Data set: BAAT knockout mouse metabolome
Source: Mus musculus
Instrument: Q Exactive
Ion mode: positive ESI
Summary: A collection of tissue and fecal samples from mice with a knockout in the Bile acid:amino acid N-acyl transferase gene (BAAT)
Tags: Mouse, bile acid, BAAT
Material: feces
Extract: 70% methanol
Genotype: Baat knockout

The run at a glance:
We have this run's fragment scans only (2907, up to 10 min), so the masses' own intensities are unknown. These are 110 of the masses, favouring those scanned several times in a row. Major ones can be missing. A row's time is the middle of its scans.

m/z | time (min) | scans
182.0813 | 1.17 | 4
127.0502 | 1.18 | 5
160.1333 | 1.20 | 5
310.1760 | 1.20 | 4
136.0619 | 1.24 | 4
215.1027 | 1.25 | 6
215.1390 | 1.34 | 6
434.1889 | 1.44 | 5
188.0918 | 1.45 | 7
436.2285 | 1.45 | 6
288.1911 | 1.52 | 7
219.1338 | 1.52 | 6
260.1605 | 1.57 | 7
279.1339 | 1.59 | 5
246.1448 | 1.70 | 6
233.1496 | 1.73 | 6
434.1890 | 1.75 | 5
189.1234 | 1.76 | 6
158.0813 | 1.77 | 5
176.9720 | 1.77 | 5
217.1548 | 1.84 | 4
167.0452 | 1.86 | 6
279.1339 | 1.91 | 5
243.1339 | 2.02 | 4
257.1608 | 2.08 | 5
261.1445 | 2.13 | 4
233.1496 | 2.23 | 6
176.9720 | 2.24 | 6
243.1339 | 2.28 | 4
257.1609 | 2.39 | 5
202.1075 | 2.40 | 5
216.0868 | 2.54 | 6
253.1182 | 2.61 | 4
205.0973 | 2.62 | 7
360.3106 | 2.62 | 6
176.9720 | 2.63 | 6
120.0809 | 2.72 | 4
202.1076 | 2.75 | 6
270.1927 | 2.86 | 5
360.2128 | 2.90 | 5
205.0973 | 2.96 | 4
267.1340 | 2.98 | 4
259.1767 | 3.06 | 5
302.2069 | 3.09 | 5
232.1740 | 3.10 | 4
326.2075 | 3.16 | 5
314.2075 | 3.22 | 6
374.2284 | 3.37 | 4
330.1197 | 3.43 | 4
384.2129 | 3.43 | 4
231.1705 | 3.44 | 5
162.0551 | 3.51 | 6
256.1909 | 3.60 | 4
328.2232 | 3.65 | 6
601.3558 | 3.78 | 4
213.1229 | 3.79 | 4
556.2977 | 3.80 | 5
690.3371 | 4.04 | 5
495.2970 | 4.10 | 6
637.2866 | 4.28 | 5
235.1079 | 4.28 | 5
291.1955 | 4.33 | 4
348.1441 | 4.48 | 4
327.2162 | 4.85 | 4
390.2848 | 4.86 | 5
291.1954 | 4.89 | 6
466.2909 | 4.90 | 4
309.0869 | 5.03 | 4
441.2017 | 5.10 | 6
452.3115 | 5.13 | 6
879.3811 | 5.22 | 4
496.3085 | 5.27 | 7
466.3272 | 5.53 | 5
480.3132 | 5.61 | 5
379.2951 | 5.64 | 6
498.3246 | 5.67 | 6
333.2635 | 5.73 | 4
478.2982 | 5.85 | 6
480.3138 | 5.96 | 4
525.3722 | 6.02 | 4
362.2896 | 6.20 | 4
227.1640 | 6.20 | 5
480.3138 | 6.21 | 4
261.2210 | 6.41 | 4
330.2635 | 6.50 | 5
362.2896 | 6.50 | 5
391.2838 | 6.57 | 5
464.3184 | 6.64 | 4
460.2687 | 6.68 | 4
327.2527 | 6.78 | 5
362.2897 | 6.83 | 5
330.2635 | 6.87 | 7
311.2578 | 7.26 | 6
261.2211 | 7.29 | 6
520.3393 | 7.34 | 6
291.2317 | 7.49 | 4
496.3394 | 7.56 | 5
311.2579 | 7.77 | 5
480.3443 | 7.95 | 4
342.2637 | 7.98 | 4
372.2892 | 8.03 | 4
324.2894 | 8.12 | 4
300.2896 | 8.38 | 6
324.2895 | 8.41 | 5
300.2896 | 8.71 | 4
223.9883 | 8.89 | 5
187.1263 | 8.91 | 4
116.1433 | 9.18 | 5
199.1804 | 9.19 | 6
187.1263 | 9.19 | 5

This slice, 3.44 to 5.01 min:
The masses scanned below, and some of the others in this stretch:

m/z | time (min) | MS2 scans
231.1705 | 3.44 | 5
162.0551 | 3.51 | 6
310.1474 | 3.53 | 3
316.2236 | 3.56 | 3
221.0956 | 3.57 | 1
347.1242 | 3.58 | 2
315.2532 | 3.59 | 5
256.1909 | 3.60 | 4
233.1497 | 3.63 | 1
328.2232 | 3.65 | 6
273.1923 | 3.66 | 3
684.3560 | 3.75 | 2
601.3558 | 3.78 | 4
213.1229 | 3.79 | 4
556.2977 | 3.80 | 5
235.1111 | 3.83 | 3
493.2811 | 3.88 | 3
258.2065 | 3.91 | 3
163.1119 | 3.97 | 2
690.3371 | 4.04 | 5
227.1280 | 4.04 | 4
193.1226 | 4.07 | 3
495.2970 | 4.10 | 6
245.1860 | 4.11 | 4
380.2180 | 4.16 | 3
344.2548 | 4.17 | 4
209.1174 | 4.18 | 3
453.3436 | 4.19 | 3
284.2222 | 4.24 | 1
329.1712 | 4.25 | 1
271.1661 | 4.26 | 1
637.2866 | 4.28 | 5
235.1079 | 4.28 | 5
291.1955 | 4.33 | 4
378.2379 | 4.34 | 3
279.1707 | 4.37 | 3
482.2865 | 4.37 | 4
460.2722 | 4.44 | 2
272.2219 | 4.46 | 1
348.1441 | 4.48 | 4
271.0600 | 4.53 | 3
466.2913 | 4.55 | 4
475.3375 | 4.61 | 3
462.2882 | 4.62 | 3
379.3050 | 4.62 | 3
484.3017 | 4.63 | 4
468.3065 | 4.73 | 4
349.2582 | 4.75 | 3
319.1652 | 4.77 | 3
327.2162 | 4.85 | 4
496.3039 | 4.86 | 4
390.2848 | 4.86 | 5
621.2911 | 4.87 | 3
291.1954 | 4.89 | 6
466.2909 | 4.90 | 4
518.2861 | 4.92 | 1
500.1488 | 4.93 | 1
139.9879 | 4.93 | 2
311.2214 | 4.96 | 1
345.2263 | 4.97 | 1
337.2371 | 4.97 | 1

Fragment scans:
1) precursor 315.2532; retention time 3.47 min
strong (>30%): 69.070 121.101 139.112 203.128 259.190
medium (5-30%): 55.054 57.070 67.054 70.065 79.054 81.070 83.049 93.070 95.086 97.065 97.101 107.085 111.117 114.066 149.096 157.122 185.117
Dibutyl sebacate, C18H34O4, [M+H]+, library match (level 2). SMILES CCCCOC(=O)CCCCCCCCC(=O)OCCCC A positional isomer or stereoisomer could give the same spectrum. Class: Fatty Acyls.
Peak assignments:
- m/z 259.190 C14H27O4+ (piece *OC(=O)CCCCCCCCC(=O)OCCCC)
- m/z 203.128 C10H19O4+
- m/z 185.117 C10H17O3+
- m/z 157.122 C9H17O2+ (piece *CCCCC(=O)OCCCC)
- m/z 149.096 C10H13O+
- m/z 139.112 C9H15O+
- m/z 121.101 C9H13+
- m/z 111.117 C8H15+
- m/z 107.085 C8H11+
- m/z 97.101 C7H13+
- m/z 97.065 C6H9O+
- m/z 95.086 C7H11+
- m/z 93.070 C7H9+
- m/z 83.049 C5H7O+
- m/z 81.070 C6H9+
- m/z 79.054 C6H7+
- m/z 69.070 C5H9+
- m/z 67.054 C5H7+
- m/z 57.070 C4H9+ (piece *CCCC)
- m/z 55.054 C4H7+

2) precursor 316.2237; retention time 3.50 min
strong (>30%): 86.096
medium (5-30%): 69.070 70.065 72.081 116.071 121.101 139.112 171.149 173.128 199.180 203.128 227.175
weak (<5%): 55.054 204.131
Likely formula C15H29N3O4 ([M+H]+, ion C15H30N3O4+). Estimated probability 0.97.
Peak assignments:
- m/z 227.175 C12H23N2O2+ (loss of C3H7NO2)
- m/z 203.128 C10H19O4+
- m/z 199.180 C11H23N2O+
- m/z 173.128 C8H17N2O2+
- m/z 171.149 C9H19N2O+
- m/z 139.112 C9H15O+
- m/z 121.101 C9H13+
- m/z 116.071 C5H10NO2+
- m/z 86.096 C5H12N+
- m/z 72.081 C4H10N+
- m/z 70.065 C4H8N+
- m/z 69.070 C5H9+
- m/z 55.054 C4H7+

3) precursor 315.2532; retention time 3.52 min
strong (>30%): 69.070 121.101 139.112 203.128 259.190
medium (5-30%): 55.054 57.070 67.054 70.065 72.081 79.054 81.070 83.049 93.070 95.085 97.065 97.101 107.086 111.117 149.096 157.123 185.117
[M+H]+, C18H34O4, C(CCCCCCCC(=O)OCCCC)C(=O)OCCCC, Dibutyl sebacate [level 2]. Class: Lipids and lipid-like molecules > Fatty Acyls.
Peak assignments:
- m/z 259.190 C14H27O4+ (piece *OC(=O)CCCCCCCCC(=O)OCCCC)
- m/z 203.128 C10H19O4+
- m/z 185.117 C10H17O3+
- m/z 157.123 C9H17O2+ (piece *CCCCC(=O)OCCCC)
- m/z 149.096 C10H13O+
- m/z 139.112 C9H15O+
- m/z 121.101 C9H13+
- m/z 111.117 C8H15+
- m/z 107.086 C8H11+
- m/z 97.101 C7H13+
- m/z 97.065 C6H9O+
- m/z 95.085 C7H11+
- m/z 93.070 C7H9+
- m/z 83.049 C5H7O+
- m/z 81.070 C6H9+
- m/z 79.054 C6H7+
- m/z 69.070 C5H9+
- m/z 67.054 C5H7+
- m/z 57.070 C4H9+ (piece *CCCC)
- m/z 55.054 C4H7+

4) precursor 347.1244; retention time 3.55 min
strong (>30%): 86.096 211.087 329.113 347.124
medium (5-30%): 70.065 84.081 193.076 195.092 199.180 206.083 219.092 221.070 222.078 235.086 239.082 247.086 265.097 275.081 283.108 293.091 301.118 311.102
Likely formula C17H18N2O6 ([M+H]+, ion C17H19N2O6+). Estimated probability 0.90.
Peak assignments:
- m/z 347.124 C17H19N2O6+ precursor
- m/z 329.113 C17H17N2O5+ (loss of H2O)
- m/z 311.102 C17H15N2O4+ (loss of 2 H2O)
- m/z 301.118 C16H17N2O4+ (loss of CH2O2)
- m/z 293.091 C17H13N2O3+ (loss of 3 H2O)
- m/z 283.108 C16H15N2O3+ (loss of CH2O2 + H2O)
- m/z 275.081 C17H11N2O2+
- m/z 265.097 C16H13N2O2+
- m/z 247.086 C16H11N2O+
- m/z 239.082 C14H11N2O2+
- m/z 235.086 C15H11N2O+
- m/z 222.078 C14H10N2O+•
- m/z 221.070 C14H9N2O+
- m/z 219.092 C15H11N2+
- m/z 211.087 C13H11N2O+
- m/z 206.083 C14H10N2+•
- m/z 195.092 C13H11N2+
- m/z 193.076 C13H9N2+
- m/z 86.096 C5H12N+
- m/z 84.081 C5H10N+
- m/z 70.065 C4H8N+
Candidates for C17H18N2O6 [M+H]+, with the chance of each:
- O=C(O)c1cc2c([nH]c3ccccc32)c(C(O)CC(O)C(O)CO)n1 (in silico) 18%
- none of these 82%

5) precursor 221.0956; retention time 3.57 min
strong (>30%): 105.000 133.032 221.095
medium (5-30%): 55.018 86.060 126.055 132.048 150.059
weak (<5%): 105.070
Likely formula C8H16N2O3S ([M+H]+, ion C8H17N2O3S+). Estimated probability 0.91. Class: Carboxylic acids and derivatives.
Peak assignments:
- m/z 221.095 C8H17N2O3S+ precursor
- m/z 150.059 C5H12NO2S+ (loss of C3H5NO)
- m/z 133.032 C5H9O2S+ (loss of C3H8N2O)
- m/z 132.048 C5H10NOS+ (loss of C3H7NO2)
- m/z 126.055 C6H8NO2+
- m/z 105.070 C8H9+
- m/z 105.000 C3H5O2S+
- m/z 86.060 C4H8NO+
- m/z 55.018 C3H3O+
Candidates for C8H16N2O3S [M+H]+, with the chance of each:
- NCCC(=O)NCCSCCC(=O)O (in silico) 16%
- none of these 84%

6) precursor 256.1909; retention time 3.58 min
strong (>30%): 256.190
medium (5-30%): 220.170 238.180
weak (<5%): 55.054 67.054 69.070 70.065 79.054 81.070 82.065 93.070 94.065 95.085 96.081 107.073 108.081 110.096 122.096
The ion is C14H26NO3+. Estimated probability 1.00.
Peak assignments:
- m/z 256.190 C14H26NO3+ precursor
- m/z 238.180 C14H24NO2+ (loss of H2O)
- m/z 220.170 C14H22NO+ (loss of 2 H2O)
- m/z 122.096 C8H12N+
- m/z 110.096 C7H12N+
- m/z 108.081 C7H10N+
- m/z 96.081 C6H10N+
- m/z 95.085 C7H11+
- m/z 94.065 C6H8N+
- m/z 93.070 C7H9+
- m/z 82.065 C5H8N+
- m/z 81.070 C6H9+
- m/z 79.054 C6H7+
- m/z 70.065 C4H8N+
- m/z 69.070 C5H9+
- m/z 67.054 C5H7+
- m/z 55.054 C4H7+

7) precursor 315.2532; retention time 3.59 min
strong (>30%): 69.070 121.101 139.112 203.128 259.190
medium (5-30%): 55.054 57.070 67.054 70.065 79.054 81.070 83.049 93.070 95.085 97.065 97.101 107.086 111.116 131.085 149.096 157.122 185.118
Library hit: Dibutyl sebacate; C18H34O4; [M+H]+; CCCCOC(=O)CCCCCCCCC(=O)OCCCC. Compound class: Lipids and lipid-like molecules / Fatty Acyls.
Peak assignments:
- m/z 259.190 C14H27O4+ (piece *OC(=O)CCCCCCCCC(=O)OCCCC)
- m/z 203.128 C10H19O4+
- m/z 185.118 C10H17O3+
- m/z 157.122 C9H17O2+ (piece *CCCCC(=O)OCCCC)
- m/z 149.096 C10H13O+
- m/z 139.112 C9H15O+
- m/z 131.085 C10H11+
- m/z 121.101 C9H13+
- m/z 111.116 C8H15+
- m/z 107.086 C8H11+
- m/z 97.101 C7H13+
- m/z 97.065 C6H9O+
- m/z 95.085 C7H11+
- m/z 93.070 C7H9+
- m/z 83.049 C5H7O+
- m/z 81.070 C6H9+
- m/z 79.054 C6H7+
- m/z 69.070 C5H9+
- m/z 67.054 C5H7+
- m/z 57.070 C4H9+ (piece *CCCC)
- m/z 55.054 C4H7+

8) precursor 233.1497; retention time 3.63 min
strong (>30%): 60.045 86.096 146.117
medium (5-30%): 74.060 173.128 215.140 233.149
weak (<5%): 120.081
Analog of Ser-Ile (CCC(C)C(NC(=O)C(N)CO)C(=O)O); mass difference +14.0157, +CH2. Likely C10H20N2O4, observed as [M+H]+. Reads as one more CH2 (methylated form or homolog). The formula is firmer than the structure.
Peak assignments:
- m/z 233.149 C10H21N2O4+ precursor
- m/z 215.140 C10H19N2O3+ (loss of H2O)
- m/z 173.128 C8H17N2O2+ (loss of C2H4O2)
- m/z 146.117 C7H16NO2+ (loss of C3H5NO2)
- m/z 86.096 C5H12N+
- m/z 74.060 C3H8NO+
- m/z 60.045 C2H6NO+

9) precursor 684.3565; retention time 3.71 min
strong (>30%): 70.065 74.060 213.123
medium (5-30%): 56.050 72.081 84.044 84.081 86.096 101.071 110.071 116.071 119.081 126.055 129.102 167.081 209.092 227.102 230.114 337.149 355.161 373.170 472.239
Likely formula C30H49N7O11 ([M+H]+, ion C30H50N7O11+). Estimated probability 0.92.
Peak assignments:
- m/z 472.239 C20H34N5O8+
- m/z 337.149 C14H25O9+
- m/z 230.114 C9H16N3O4+
- m/z 227.102 C10H15N2O4+
- m/z 213.123 C10H17N2O3+
- m/z 209.092 C10H13N2O3+
- m/z 167.081 C8H11N2O2+
- m/z 129.102 C6H13N2O+
- m/z 126.055 C6H8NO2+
- m/z 119.081 C4H11N2O2+
- m/z 116.071 C5H10NO2+
- m/z 110.071 C5H8N3+
- m/z 101.071 C4H9N2O+
- m/z 86.096 C5H12N+
- m/z 84.081 C5H10N+
- m/z 84.044 C4H6NO+
- m/z 74.060 C3H8NO+
- m/z 72.081 C4H10N+
- m/z 70.065 C4H8N+
- m/z 56.050 C3H6N+
Candidates for C30H49N7O11 [M+H]+, with the chance of each:
- CC(=O)NC(C(=O)NC(C(=O)NC(CCC(N)=O)C(=O)NC(C(=O)N1CCCC1C(=O)N1CCCC1C(=O)O)C(C)C)C(C)O)C(C)O (in silico) 20%
- none of these 80%

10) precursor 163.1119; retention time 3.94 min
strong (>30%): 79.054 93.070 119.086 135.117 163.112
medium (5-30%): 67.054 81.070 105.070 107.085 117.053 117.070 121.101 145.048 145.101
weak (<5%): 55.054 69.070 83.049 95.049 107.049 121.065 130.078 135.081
Level 3: related to the [M+H-2H2O]+ ion of Dihydrojasmonic Acid, CCCCCC1C(=O)CCC1CC(=O)O, with -CH2 (-14.0157 Da). That gives C11H15O+. The scaffold is a hypothesis.
Peak assignments:
- m/z 163.112 C11H15O+ precursor
- m/z 145.101 C11H13+ (loss of H2O)
- m/z 135.117 C10H15+ (loss of CO)
- m/z 135.081 C9H11O+ (loss of C2H4)
- m/z 121.101 C9H13+ (loss of C2H2O)
- m/z 121.065 C8H9O+ (loss of C3H6)
- m/z 119.086 C9H11+ (loss of C2H4O)
- m/z 117.070 C9H9+ (loss of C2H6O)
- m/z 107.085 C8H11+ (loss of C3H4O)
- m/z 107.049 C7H7O+ (loss of C4H8)
- m/z 105.070 C8H9+ (loss of C3H6O)
- m/z 95.049 C6H7O+ (loss of C5H8)
- m/z 93.070 C7H9+ (loss of C4H6O)
- m/z 83.049 C5H7O+ (loss of C6H8)
- m/z 81.070 C6H9+ (loss of C5H6O)
- m/z 79.054 C6H7+ (loss of C5H8O)
- m/z 69.070 C5H9+ (loss of C6H6O)
- m/z 67.054 C5H7+ (loss of C6H8O)
- m/z 55.054 C4H7+

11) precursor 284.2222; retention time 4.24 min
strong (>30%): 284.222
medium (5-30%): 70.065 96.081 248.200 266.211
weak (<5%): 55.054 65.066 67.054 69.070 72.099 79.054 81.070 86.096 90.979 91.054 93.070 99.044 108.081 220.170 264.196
Likely formula C16H29NO3 ([M+H]+, ion C16H30NO3+). Estimated probability 0.84.
Peak assignments:
- m/z 284.222 C16H30NO3+ precursor
- m/z 266.211 C16H28NO2+ (loss of H2O)
- m/z 248.200 C16H26NO+ (loss of 2 H2O)
- m/z 220.170 C14H22NO+
- m/z 108.081 C7H10N+
- m/z 99.044 C5H7O2+
- m/z 96.081 C6H10N+
- m/z 93.070 C7H9+
- m/z 91.054 C7H7+
- m/z 86.096 C5H12N+
- m/z 81.070 C6H9+
- m/z 79.054 C6H7+
- m/z 70.065 C4H8N+
- m/z 69.070 C5H9+
- m/z 67.054 C5H7+
- m/z 55.054 C4H7+

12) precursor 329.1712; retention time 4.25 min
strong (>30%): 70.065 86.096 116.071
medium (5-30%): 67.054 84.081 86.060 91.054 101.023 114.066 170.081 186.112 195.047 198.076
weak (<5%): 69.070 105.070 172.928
Likely formula C15H24N2O6 ([M+H]+, ion C15H25N2O6+). Estimated probability 0.93. Class: Carboxylic acids and derivatives.
Peak assignments:
- m/z 198.076 C9H12NO4+
- m/z 186.112 C9H16NO3+
- m/z 170.081 C8H12NO3+
- m/z 116.071 C5H10NO2+
- m/z 105.070 C8H9+
- m/z 101.023 C4H5O3+
- m/z 91.054 C7H7+
- m/z 86.096 C5H12N+
- m/z 86.060 C4H8NO+
- m/z 84.081 C5H10N+
- m/z 70.065 C4H8N+
- m/z 69.070 C5H9+
- m/z 67.054 C5H7+

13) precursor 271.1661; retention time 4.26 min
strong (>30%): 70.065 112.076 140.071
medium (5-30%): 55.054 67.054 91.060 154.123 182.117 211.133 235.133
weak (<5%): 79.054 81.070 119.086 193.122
Likely formula C13H22N2O4 ([M+H]+, ion C13H23N2O4+). Estimated probability 0.93. Class: Carboxylic acids and derivatives.
Peak assignments:
- m/z 211.133 C12H19O3+ (loss of CH4N2O)
- m/z 193.122 C12H17O2+ (loss of CH6N2O2)
- m/z 182.117 C10H16NO2+ (loss of C3H7NO2)
- m/z 154.123 C9H16NO+
- m/z 140.071 C7H10NO2+
- m/z 119.086 C9H11+
- m/z 112.076 C6H10NO+
- m/z 81.070 C6H9+
- m/z 79.054 C6H7+
- m/z 70.065 C4H8N+
- m/z 67.054 C5H7+
- m/z 55.054 C4H7+

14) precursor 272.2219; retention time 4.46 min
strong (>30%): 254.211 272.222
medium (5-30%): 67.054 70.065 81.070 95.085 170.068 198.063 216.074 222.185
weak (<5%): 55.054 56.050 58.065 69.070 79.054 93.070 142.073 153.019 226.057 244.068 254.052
Likely formula C15H29NO3 ([M+H]+, ion C15H30NO3+). Estimated probability 0.95.
Peak assignments:
- m/z 272.222 C15H30NO3+ precursor
- m/z 254.211 C15H28NO2+ (loss of H2O)
- m/z 222.185 C14H24NO+
- m/z 95.085 C7H11+
- m/z 93.070 C7H9+
- m/z 81.070 C6H9+
- m/z 79.054 C6H7+
- m/z 70.065 C4H8N+
- m/z 69.070 C5H9+
- m/z 67.054 C5H7+
- m/z 58.065 C3H8N+
- m/z 56.050 C3H6N+
- m/z 55.054 C4H7+
Candidates for C15H29NO3 [M+H]+, with the chance of each:
- COC(=O)CCCCCCCC1CCC(O)C(C)N1 49%
- none of these 51%

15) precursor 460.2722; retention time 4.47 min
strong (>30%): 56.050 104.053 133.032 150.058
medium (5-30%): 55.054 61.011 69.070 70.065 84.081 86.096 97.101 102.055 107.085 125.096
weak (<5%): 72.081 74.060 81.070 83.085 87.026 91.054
Ion formula probably C23H42NO6S+. Estimated probability 0.76. Class: Carboxylic acids and derivatives.
Peak assignments:
- m/z 150.058 C5H12NO2S+
- m/z 133.032 C5H9O2S+
- m/z 125.096 C8H13O+
- m/z 107.085 C8H11+
- m/z 104.053 C4H10NS+
- m/z 102.055 C4H8NO2+
- m/z 97.101 C7H13+
- m/z 91.054 C7H7+
- m/z 87.026 C4H7S+
- m/z 86.096 C5H12N+
- m/z 84.081 C5H10N+
- m/z 83.085 C6H11+
- m/z 81.070 C6H9+
- m/z 74.060 C3H8NO+
- m/z 72.081 C4H10N+
- m/z 70.065 C4H8N+
- m/z 69.070 C5H9+
- m/z 61.011 C2H5S+
- m/z 56.050 C3H6N+
- m/z 55.054 C4H7+

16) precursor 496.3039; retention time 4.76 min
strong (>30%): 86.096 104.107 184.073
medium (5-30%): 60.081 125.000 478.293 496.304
[M+H]+ of PC 15:0, C23H46NO8P. Estimated probability 0.95.
Peak assignments:
- m/z 496.304 C23H47NO8P+ precursor
- m/z 478.293 C23H45NO7P+ (loss of H2O)
- m/z 184.073 C5H15NO4P+
- m/z 125.000 C2H6O4P+
- m/z 104.107 C5H14NO+
- m/z 86.096 C5H12N+
- m/z 60.081 C3H10N+

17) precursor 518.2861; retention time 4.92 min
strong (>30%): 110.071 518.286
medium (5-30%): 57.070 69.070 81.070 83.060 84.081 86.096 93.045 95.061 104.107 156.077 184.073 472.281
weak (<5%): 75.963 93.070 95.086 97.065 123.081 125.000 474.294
Comes out with scan 16, and together they fit one molecule, C23H46NO8P, as [M+H]+ there and [M+Na]+ here. The ion is then C23H46NNaO8P+.

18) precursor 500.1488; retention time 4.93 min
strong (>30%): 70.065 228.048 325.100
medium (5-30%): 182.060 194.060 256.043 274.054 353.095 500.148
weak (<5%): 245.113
Low-mass fragments fit 70.065 C4H8N+. Possible markers: 70.065 (proline immonium). Formula candidates: C24H26N3O7S+, score 0.12. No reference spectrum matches.

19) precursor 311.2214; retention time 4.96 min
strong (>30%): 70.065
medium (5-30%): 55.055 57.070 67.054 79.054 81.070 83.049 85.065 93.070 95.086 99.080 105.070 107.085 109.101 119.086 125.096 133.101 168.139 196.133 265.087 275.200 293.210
Neutral losses: H2O to 293.210, 2 H2O to 275.200. Low-mass fragments fit 133.101 C10H13+, 125.096 C8H13O+, 119.086 C9H11+, 109.101 C8H13+, 107.085 C8H11+, 105.070 C8H9+, 99.080 C6H11O+, 95.086 C7H11+, 93.070 C7H9+, 85.065 C5H9O+, 83.049 C5H7O+, 81.070 C6H9+, 79.054 C6H7+, 70.065 C4H8N+, 67.054 C5H7+, 57.070 C4H9+, 55.055 C4H7+. Possible markers: 70.065 (proline immonium). No confident formula. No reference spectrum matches.

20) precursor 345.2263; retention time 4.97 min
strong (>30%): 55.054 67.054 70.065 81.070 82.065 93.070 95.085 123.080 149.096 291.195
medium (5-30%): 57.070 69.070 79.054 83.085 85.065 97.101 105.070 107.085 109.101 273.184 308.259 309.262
Neutral losses: 3 H2O to 291.195. Low-mass fragments fit 149.096 C10H13O+, 123.080 C8H11O+, 109.101 C8H13+, 107.085 C8H11+, 105.070 C8H9+, 97.101 C7H13+, 95.085 C7H11+, 93.070 C7H9+, 85.065 C5H9O+, 83.085 C6H11+, 82.065 C5H8N+, 81.070 C6H9+, 79.054 C6H7+, 70.065 C4H8N+, 69.070 C5H9+, 67.054 C5H7+, 57.070 C4H9+, 55.054 C4H7+. Possible markers: 70.065 (proline immonium). No confident formula. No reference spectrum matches.

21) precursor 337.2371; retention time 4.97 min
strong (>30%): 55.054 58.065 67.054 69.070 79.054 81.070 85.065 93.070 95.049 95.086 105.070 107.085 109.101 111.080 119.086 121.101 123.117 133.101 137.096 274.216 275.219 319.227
Likely formula C20H32O4 ([M+H]+, ion C20H33O4+). Estimated probability 0.82.
Peak assignments:
- m/z 319.227 C20H31O3+ (loss of H2O)
- m/z 137.096 C9H13O+
- m/z 133.101 C10H13+
- m/z 123.117 C9H15+
- m/z 121.101 C9H13+
- m/z 119.086 C9H11+
- m/z 111.080 C7H11O+
- m/z 109.101 C8H13+
- m/z 107.085 C8H11+
- m/z 105.070 C8H9+
- m/z 95.086 C7H11+
- m/z 95.049 C6H7O+
- m/z 93.070 C7H9+
- m/z 85.065 C5H9O+
- m/z 81.070 C6H9+
- m/z 79.054 C6H7+
- m/z 69.070 C5H9+
- m/z 67.054 C5H7+
- m/z 55.054 C4H7+
Candidates for C20H32O4 [M+H]+, with the chance of each:
- CC1(C(=O)O)CCCC2(C)C3CCC4CC3(CCC12)CC4(O)CO 6%
- sarcophytrol U, C=C1CCC(O)C(C)(O)CCC(=C(C)C)C=CC2(C)CCC1OO2 5%
- none of these 89%

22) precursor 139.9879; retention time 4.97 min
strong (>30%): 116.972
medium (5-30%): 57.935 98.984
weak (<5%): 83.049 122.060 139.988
Likely inorganic or metal-containing ion. Estimated probability 0.80.

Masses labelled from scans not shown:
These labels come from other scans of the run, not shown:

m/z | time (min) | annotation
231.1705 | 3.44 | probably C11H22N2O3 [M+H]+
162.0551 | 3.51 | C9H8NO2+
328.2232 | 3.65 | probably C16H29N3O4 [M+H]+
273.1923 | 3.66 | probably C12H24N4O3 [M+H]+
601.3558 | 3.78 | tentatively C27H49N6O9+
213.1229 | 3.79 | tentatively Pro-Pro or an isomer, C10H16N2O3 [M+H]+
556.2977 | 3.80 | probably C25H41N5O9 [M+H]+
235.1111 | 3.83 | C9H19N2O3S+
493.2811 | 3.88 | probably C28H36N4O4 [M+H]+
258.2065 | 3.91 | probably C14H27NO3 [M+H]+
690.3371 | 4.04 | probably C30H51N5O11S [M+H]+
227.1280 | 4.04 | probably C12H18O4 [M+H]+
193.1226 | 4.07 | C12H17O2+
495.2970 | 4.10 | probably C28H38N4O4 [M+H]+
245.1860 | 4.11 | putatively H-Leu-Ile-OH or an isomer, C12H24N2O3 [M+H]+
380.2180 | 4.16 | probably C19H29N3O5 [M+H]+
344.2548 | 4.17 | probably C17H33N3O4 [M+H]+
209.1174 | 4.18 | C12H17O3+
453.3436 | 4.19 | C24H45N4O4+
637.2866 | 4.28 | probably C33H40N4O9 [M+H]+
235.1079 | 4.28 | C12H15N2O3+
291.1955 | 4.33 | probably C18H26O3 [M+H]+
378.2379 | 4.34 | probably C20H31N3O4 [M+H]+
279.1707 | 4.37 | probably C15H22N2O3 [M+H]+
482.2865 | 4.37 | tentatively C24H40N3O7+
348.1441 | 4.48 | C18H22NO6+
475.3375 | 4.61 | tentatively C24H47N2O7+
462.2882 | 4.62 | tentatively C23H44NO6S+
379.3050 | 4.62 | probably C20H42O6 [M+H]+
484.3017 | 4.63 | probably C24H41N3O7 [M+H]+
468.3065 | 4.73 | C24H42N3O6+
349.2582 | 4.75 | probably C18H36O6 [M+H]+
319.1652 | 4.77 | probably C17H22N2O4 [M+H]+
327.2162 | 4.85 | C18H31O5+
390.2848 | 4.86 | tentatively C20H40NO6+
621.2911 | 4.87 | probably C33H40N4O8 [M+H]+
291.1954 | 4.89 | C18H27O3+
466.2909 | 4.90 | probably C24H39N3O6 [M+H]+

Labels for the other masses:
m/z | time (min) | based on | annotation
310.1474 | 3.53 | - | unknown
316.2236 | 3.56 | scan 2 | probably C15H29N3O4 [M+H]+
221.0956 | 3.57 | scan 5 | probably C8H16N2O3S [M+H]+
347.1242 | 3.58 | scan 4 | probably C17H18N2O6 [M+H]+
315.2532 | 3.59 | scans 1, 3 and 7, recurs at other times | putatively Dibutyl sebacate, C18H34O4 [M+H]+, usually a lab contaminant (perhaps background, or a peak's tail)
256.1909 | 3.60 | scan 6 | C14H26NO3+
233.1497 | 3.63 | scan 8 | probably C10H20N2O4 [M+H]+
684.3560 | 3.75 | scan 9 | probably C30H49N7O11 [M+H]+
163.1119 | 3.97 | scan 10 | C11H15O+
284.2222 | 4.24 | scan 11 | probably C16H29NO3 [M+H]+
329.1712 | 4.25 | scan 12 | probably C15H24N2O6 [M+H]+
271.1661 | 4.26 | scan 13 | probably C13H22N2O4 [M+H]+
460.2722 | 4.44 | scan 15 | tentatively C23H42NO6S+
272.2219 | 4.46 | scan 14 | probably C15H29NO3 [M+H]+
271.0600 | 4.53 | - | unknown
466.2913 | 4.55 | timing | probably [M+H-H2O]+ of the molecule that gives 484.3017 (C24H41N3O7)
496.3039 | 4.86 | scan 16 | PC 15:0, C23H46NO8P [M+H]+
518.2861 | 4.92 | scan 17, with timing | probably [M+Na]+ of the molecule that gives 496.3039 (PC 15:0)
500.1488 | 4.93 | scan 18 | unknown
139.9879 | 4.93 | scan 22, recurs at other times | probably an inorganic or metal-containing ion (perhaps background, or a peak's tail)
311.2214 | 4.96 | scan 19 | unknown
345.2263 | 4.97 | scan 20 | unknown
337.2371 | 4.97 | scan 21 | probably C20H32O4 [M+H]+

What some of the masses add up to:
- At 4.63 min, 2 masses probably come from one molecule, C24H41N3O7: 484.3017 [M+H]+ and 466.2913 [M+H-H2O]+.
- At 4.86 min, 2 masses probably come from one molecule, PC 15:0 (C23H46NO8P): 496.3039 [M+H]+ and 518.2861 [M+Na]+.